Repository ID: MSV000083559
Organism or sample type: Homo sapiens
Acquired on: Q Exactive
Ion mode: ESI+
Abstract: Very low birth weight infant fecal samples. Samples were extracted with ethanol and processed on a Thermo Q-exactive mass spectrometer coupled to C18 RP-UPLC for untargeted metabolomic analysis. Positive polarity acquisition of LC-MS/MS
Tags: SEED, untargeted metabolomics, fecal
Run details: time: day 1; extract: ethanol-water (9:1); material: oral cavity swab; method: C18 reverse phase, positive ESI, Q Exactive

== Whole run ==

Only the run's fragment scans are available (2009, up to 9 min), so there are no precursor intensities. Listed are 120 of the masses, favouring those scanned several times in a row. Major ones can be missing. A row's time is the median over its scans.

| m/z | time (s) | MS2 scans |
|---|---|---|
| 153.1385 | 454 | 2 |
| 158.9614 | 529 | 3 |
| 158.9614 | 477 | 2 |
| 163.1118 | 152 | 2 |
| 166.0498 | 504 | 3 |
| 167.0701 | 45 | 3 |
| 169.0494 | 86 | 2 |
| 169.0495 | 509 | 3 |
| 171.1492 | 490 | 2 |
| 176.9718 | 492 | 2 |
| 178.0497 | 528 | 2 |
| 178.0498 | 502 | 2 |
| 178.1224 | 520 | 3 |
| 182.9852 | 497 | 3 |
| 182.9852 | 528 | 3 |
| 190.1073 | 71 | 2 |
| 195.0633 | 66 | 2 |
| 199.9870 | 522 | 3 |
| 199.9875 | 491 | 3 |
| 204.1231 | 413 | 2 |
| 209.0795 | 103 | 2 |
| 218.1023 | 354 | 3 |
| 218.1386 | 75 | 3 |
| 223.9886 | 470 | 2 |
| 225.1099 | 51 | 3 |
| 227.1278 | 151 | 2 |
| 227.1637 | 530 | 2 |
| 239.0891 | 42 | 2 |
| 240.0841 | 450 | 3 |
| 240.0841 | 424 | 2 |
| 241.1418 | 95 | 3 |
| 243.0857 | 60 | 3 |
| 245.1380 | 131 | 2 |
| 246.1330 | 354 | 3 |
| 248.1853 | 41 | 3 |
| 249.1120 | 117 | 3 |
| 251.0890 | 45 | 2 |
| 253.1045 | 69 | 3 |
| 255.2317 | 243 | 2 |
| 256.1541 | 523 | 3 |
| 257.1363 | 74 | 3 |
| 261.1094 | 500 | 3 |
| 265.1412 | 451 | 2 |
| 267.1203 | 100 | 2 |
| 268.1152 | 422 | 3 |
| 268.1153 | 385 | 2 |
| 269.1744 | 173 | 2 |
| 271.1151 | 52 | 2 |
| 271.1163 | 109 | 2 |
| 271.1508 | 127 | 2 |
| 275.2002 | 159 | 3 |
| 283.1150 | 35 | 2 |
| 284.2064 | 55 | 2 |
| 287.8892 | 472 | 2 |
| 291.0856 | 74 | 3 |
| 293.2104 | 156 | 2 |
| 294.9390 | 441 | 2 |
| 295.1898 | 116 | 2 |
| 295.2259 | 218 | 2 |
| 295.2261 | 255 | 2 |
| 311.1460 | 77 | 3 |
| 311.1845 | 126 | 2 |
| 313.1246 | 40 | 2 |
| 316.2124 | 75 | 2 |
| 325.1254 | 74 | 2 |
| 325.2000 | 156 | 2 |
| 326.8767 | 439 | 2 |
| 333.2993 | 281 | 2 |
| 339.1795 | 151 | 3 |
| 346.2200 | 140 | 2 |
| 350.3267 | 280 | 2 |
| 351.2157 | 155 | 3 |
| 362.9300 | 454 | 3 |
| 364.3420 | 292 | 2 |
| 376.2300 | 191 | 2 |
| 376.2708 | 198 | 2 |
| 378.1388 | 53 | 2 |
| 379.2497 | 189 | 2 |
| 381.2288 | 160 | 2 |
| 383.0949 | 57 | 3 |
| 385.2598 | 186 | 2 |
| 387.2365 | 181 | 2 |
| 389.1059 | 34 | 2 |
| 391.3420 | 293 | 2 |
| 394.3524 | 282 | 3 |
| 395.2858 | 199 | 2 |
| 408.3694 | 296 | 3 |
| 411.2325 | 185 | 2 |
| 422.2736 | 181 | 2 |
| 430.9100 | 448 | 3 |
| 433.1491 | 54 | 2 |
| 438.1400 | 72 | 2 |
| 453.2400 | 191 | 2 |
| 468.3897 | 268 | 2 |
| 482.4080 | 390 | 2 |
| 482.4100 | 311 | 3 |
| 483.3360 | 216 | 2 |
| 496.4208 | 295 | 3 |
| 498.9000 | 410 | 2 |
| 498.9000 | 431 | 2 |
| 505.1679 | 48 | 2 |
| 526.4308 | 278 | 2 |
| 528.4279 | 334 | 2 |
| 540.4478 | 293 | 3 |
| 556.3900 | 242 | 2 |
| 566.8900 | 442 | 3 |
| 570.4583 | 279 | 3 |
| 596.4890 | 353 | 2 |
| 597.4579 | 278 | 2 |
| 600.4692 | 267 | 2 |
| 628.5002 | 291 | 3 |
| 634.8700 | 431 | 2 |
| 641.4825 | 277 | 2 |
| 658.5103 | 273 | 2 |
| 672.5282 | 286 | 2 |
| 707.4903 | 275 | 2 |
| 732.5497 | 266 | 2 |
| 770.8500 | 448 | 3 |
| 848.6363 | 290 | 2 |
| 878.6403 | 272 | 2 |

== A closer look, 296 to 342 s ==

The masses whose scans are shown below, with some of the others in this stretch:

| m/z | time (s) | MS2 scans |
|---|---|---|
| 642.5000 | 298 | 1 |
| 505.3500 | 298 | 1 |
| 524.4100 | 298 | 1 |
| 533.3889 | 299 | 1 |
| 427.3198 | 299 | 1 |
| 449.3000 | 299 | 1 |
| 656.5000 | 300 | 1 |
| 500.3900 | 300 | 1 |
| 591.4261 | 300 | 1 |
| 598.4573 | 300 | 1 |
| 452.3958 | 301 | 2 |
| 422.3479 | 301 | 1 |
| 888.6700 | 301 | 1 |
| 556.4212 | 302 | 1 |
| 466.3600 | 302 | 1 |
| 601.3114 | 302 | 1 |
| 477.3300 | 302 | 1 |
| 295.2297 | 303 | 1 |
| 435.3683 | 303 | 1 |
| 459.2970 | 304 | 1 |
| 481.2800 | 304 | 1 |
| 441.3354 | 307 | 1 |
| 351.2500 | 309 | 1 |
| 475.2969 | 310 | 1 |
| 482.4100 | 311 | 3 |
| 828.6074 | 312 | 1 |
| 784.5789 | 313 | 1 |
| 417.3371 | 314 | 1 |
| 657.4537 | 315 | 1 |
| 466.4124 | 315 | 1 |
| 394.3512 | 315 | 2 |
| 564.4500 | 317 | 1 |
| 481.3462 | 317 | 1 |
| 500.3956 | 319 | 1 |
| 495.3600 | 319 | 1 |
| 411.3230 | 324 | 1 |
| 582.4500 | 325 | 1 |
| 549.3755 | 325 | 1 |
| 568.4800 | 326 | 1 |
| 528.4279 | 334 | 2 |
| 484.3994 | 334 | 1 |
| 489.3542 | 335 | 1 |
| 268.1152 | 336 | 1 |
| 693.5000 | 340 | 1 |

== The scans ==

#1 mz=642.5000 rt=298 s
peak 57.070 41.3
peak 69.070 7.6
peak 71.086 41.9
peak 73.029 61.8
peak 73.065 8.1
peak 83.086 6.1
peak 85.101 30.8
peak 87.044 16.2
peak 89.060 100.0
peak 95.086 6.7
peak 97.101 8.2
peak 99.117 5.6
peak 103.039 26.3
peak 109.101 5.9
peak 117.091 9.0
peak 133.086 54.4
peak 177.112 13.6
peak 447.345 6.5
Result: Small ions: 109.101 C8H13+, 103.039 C4H7O3+, 99.117 C7H15+, 97.101 C7H13+, 95.086 C7H11+, 89.060 C4H9O2+, 87.044 C4H7O2+, 85.101 C6H13+, 83.086 C6H11+, 73.029 C3H5O2+, 71.086 C5H11+, 69.070 C5H9+, 57.070 C4H9+. Commonly read as 89.060 (polyethylene glycol unit), though other structures fit.

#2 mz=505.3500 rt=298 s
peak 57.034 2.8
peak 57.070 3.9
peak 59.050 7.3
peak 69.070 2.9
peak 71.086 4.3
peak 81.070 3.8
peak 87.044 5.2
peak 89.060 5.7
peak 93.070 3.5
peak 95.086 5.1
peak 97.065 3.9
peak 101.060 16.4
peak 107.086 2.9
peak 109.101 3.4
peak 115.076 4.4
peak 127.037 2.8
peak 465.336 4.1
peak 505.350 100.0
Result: Tentative composition C30H49O6+. A better scan would help confirm this. Estimated probability 0.71.
Assigned peaks:
  57.034: C3H5O+
  57.070: C4H9+
  59.050: C3H7O+
  69.070: C5H9+
  71.086: C5H11+
  81.070: C6H9+
  87.044: C4H7O2+
  93.070: C7H9+
  95.086: C7H11+
  97.065: C6H9O+
  101.060: C5H9O2+
  107.086: C8H11+
  109.101: C8H13+
  115.076: C6H11O2+
  505.350: C30H49O6+ (precursor)

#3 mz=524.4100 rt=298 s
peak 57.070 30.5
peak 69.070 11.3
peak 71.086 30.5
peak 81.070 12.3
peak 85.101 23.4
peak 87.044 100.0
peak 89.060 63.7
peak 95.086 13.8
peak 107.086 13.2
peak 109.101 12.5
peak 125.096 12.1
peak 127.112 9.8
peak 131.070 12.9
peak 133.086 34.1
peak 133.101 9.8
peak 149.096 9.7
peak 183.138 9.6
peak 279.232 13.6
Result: Small ions: 149.096 C10H13O+, 109.101 C8H13+, 107.086 C8H11+, 95.086 C7H11+, 89.060 C4H9O2+, 87.044 C4H7O2+, 85.101 C6H13+, 81.070 C6H9+, 71.086 C5H11+, 69.070 C5H9+, 57.070 C4H9+. Commonly read as 89.060 (polyethylene glycol unit), though other structures fit.

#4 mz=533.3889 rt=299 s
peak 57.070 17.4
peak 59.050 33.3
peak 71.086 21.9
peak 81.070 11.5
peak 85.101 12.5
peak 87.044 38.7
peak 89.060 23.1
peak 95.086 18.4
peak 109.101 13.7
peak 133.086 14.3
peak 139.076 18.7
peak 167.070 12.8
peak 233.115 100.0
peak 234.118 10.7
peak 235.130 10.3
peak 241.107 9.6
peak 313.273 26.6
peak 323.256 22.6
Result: Small ions: 109.101 C8H13+, 95.086 C7H11+, 89.060 C4H9O2+, 87.044 C4H7O2+, 85.101 C6H13+, 81.070 C6H9+, 71.086 C5H11+, 59.050 C3H7O+, 57.070 C4H9+. Commonly read as 89.060 (polyethylene glycol unit), though other structures fit.

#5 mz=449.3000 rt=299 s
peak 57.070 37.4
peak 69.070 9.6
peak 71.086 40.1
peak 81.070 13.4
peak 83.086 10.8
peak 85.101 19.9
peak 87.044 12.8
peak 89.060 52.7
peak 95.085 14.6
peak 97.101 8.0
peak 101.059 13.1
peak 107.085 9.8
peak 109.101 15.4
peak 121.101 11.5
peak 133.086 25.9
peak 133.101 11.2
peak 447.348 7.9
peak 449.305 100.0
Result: Tentative composition C28H42NaO3+. A better scan would help confirm this. Estimated probability 0.69.
Assigned peaks:
  57.070: C4H9+
  69.070: C5H9+
  71.086: C5H11+
  81.070: C6H9+
  83.086: C6H11+
  85.101: C6H13+
  87.044: C4H7O2+
  95.085: C7H11+
  97.101: C7H13+
  101.059: C5H9O2+
  107.085: C8H11+
  109.101: C8H13+
  449.305: C28H42NaO3+ (precursor)

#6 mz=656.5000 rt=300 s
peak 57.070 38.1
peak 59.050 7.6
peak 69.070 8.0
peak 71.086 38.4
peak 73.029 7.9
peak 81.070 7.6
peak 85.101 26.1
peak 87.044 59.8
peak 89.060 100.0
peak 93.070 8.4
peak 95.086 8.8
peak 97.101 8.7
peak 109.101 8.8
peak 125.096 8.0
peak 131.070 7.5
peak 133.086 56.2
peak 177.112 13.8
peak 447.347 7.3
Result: Small ions: 109.101 C8H13+, 97.101 C7H13+, 95.086 C7H11+, 93.070 C7H9+, 89.060 C4H9O2+, 87.044 C4H7O2+, 85.101 C6H13+, 81.070 C6H9+, 73.029 C3H5O2+, 71.086 C5H11+, 69.070 C5H9+, 59.050 C3H7O+, 57.070 C4H9+. Commonly read as 89.060 (polyethylene glycol unit), though other structures fit.

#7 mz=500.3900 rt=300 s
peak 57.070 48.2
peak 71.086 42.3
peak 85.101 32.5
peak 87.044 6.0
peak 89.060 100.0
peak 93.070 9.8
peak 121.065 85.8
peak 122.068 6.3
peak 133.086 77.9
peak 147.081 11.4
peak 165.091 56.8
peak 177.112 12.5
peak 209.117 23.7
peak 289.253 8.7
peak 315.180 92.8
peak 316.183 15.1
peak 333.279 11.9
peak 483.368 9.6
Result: [M+NH4]+ of C28H50O6; a weak lead is CCCCCCCCCCCCc1ccc(OCCOCCOCCOCCOCCO)cc1 or something close to it. Estimated probability 0.51.
Candidates for C28H50O6 [M+NH4]+, with the chance of each:
  0.17 CCCCCCCCCCCCc1ccc(OCCOCCOCCOCCOCCO)cc1
  0.05 CCCCCCCCCC(C)(C)c1ccc(OCCOCCOCCOCCOCCO)cc1 (in silico)
  0.78 other
Assigned peaks:
  57.070: C4H9+
  71.086: C5H11+
  85.101: C6H13+
  87.044: C4H7O2+
  93.070: C7H9+
  121.065: C8H9O+
  147.081: C10H11O+
  165.091: C10H13O2+
  209.117: C12H17O3+
  315.180: C16H27O6+
  483.368: C28H51O6+ loss of NH3

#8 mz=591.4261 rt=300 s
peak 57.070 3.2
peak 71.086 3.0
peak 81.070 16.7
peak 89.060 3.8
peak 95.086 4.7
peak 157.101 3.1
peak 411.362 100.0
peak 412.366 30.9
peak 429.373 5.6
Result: [M+H]+ of C35H58O7; a weak lead is CCC(CCC(C)C1CCC2C3C(=O)C=C4CC(OC5OC(CO)C(O)C(O)C5O)CCC4(C)C3CCC12C)C(C)C or something close to it. Estimated probability 0.67. Likely class: Steroids and steroid derivatives.
Assigned peaks:
  81.070: C6H9+
  95.086: C7H11+
  411.362: C29H47O+
  429.373: C29H49O2+

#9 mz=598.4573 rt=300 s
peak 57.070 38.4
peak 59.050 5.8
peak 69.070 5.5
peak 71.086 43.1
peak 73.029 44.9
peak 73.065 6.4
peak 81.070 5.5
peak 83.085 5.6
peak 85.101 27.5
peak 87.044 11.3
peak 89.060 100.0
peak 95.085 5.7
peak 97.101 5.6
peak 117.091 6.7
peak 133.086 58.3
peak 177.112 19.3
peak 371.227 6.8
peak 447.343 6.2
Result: Small ions: 97.101 C7H13+, 95.085 C7H11+, 89.060 C4H9O2+, 87.044 C4H7O2+, 85.101 C6H13+, 83.085 C6H11+, 81.070 C6H9+, 73.029 C3H5O2+, 71.086 C5H11+, 69.070 C5H9+, 59.050 C3H7O+, 57.070 C4H9+. Commonly read as 89.060 (polyethylene glycol unit), though other structures fit.

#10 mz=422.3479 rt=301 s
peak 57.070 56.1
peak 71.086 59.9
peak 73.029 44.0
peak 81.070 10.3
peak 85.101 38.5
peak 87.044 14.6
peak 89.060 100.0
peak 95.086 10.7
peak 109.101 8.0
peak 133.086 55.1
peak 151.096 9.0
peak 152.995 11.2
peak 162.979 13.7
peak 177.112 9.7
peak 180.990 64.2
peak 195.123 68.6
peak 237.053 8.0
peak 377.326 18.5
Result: Ion C22H48NO6+, likely [M+NH4]+ of C22H44O6; structure open. A better scan would help confirm this. Estimated probability 0.84.
Assigned peaks:
  57.070: C4H9+
  71.086: C5H11+
  73.029: C3H5O2+
  81.070: C6H9+
  85.101: C6H13+
  87.044: C4H7O2+
  95.086: C7H11+
  109.101: C8H13+
  151.096: C6H15O4+
  195.123: C8H19O5+
  377.326: C21H45O5+ loss of CH3NO

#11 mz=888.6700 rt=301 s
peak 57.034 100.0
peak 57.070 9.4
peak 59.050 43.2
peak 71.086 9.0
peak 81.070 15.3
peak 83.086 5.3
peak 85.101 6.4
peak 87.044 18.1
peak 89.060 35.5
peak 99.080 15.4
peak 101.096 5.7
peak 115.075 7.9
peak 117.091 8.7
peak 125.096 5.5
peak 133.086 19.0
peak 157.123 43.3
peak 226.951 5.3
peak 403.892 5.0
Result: Small ions: 89.060 C4H9O2+, 87.044 C4H7O2+, 85.101 C6H13+, 83.086 C6H11+, 81.070 C6H9+, 71.086 C5H11+, 59.050 C3H7O+, 57.070 C4H9+, 57.034 C3H5O+. Commonly read as 89.060 (polyethylene glycol unit), though other structures fit.

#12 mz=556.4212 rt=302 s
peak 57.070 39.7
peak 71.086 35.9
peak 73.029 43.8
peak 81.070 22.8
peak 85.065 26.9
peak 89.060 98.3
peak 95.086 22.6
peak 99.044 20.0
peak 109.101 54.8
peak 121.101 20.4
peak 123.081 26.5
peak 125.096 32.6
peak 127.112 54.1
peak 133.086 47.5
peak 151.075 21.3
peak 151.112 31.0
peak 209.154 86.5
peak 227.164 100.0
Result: Ion C31H58NO7+, likely [M+NH4]+ of C31H54O7; structure open. Estimated probability 0.77.
Assigned peaks:
  57.070: C4H9+
  71.086: C5H11+
  73.029: C3H5O2+
  81.070: C6H9+
  85.065: C5H9O+
  95.086: C7H11+
  99.044: C5H7O2+
  109.101: C8H13+
  127.112: C8H15O+
  151.075: C9H11O2+
  151.112: C10H15O+
  209.154: C13H21O2+
  227.164: C13H23O3+

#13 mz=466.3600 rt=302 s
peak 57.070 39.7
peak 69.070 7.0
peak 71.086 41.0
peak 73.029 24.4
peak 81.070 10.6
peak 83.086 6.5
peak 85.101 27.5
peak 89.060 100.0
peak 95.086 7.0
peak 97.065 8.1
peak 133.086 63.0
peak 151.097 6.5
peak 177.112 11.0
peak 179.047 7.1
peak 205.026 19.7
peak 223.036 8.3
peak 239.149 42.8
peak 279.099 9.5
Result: Small ions: 95.086 C7H11+, 89.060 C4H9O2+, 85.101 C6H13+, 83.086 C6H11+, 81.070 C6H9+, 73.029 C3H5O2+, 71.086 C5H11+, 69.070 C5H9+, 57.070 C4H9+. Commonly read as 89.060 (polyethylene glycol unit), though other structures fit.

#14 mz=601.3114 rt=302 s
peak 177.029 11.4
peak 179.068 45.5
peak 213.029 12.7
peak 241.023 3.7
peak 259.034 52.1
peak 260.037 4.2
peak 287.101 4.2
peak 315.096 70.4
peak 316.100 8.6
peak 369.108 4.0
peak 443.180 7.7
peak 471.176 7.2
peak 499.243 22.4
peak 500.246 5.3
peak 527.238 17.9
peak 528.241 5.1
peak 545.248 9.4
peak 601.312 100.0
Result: Ion C28H51NaO10P+, likely [M+Na]+ of C28H51O10P; structure open. Estimated probability 0.84.
Assigned peaks:
  177.029: C4H11NaO4P+
  179.068: C8H12NaO3+
  213.029: C7H11NaO4P+
  241.023: C8H11NaO5P+
  259.034: C8H13NaO6P+
  287.101: C11H21NaO5P+
  315.096: C12H21NaO6P+
  369.108: C15H23NaO7P+
  443.180: C19H33NaO8P+
  471.176: C20H33NaO9P+
  527.238: C24H41NaO9P+ loss of C4H10O
  545.248: C24H43NaO10P+ loss of C4H8
  601.312: C28H51NaO10P+ (precursor)

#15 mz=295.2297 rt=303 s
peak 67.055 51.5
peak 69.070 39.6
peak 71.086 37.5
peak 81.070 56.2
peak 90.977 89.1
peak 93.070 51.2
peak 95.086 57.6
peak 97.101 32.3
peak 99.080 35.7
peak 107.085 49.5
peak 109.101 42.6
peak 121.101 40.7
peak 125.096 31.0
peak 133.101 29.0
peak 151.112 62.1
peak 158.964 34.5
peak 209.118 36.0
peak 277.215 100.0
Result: Small ions: 95.086 C7H11+, 93.070 C7H9+, 81.070 C6H9+, 71.086 C5H11+, 69.070 C5H9+, 67.055 C5H7+.

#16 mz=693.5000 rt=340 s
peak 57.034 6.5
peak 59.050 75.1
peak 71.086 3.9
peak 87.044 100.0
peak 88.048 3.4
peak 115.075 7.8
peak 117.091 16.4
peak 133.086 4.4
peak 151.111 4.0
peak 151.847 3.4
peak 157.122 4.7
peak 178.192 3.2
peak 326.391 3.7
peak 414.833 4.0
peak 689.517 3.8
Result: Tentative formulas, best first: C44H70O4P+ 0.13. Small ions: 87.044 C4H7O2+, 59.050 C3H7O+, 57.034 C3H5O+.

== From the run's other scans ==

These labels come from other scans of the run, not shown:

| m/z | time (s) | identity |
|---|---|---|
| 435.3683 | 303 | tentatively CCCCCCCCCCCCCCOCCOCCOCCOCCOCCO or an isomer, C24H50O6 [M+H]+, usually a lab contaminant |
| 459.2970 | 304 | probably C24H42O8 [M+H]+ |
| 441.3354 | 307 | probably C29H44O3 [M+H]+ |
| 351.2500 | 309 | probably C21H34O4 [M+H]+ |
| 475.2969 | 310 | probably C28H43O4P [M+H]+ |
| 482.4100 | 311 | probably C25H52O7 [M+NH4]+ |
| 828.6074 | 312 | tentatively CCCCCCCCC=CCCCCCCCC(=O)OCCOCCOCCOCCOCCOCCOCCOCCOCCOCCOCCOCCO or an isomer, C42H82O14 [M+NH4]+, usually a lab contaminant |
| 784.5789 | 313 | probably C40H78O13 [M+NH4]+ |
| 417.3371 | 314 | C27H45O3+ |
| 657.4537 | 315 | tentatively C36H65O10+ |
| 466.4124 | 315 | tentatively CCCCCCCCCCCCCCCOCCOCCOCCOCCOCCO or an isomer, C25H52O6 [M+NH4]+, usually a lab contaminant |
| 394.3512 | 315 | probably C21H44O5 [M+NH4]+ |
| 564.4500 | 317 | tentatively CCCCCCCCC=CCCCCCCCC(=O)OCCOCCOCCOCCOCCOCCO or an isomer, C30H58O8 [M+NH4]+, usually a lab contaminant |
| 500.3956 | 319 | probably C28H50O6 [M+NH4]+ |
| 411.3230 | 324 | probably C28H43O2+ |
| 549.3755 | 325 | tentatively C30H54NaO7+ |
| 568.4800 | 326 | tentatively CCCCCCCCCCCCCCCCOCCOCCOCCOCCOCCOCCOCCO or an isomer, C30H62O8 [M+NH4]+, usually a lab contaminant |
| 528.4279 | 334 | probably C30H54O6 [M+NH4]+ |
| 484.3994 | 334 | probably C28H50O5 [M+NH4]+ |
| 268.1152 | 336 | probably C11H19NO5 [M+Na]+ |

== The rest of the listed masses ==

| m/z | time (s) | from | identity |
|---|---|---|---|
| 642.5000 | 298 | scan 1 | no label |
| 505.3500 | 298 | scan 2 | tentatively C30H49O6+ |
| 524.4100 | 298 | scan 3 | no label |
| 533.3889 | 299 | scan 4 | no label |
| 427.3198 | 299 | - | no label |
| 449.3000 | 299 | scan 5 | tentatively C28H42NaO3+ |
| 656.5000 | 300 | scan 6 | no label |
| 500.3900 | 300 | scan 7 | tentatively CCCCCCCCCCCCc1ccc(OCCOCCOCCOCCOCCO)cc1 or an isomer, C28H50O6 [M+NH4]+, usually a lab contaminant |
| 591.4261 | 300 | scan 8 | tentatively CCC(CCC(C)C1CCC2C3C(=O)C=C4CC(OC5OC(CO)C(O)C(O)C5O)CCC4(C)C3CCC12C)C(C)C or an isomer, C35H58O7 [M+H]+ |
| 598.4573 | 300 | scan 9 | no label |
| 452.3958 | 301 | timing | probably [M+NH4]+ of the molecule that gives 435.3683 (tentatively CCCCCCCCCCCCCCOCCOCCOCCOCCOCCO or an isomer), usually a lab contaminant |
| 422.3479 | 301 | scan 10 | probably C22H44O6 [M+NH4]+ |
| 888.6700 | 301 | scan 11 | no label |
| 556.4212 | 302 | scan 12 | probably C31H54O7 [M+NH4]+ |
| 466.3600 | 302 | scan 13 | no label |
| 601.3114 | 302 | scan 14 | probably C28H51O10P [M+Na]+ |
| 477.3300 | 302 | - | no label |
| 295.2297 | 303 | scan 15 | no label |
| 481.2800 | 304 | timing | probably [M+Na]+ of the molecule that gives 459.2970 (C24H42O8) |
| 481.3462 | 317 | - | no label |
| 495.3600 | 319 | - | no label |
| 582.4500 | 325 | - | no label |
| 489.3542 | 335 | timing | probably [M+Na]+ of the molecule that gives 484.3994 (C28H50O5) |
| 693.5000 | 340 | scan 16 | no label |

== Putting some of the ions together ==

- At 303 s, 2 masses probably come from one molecule, tentatively CCCCCCCCCCCCCCOCCOCCOCCOCCOCCO or an isomer (C24H50O6), usually a lab contaminant: 435.3683 [M+H]+ and 452.3958 [M+NH4]+.
- At 304 s, 2 masses probably come from one molecule, C24H42O8: 459.2970 [M+H]+ and 481.2800 [M+Na]+.
- At 334 s, 2 masses probably come from one molecule, C28H50O5: 484.3994 [M+NH4]+ and 489.3542 [M+Na]+.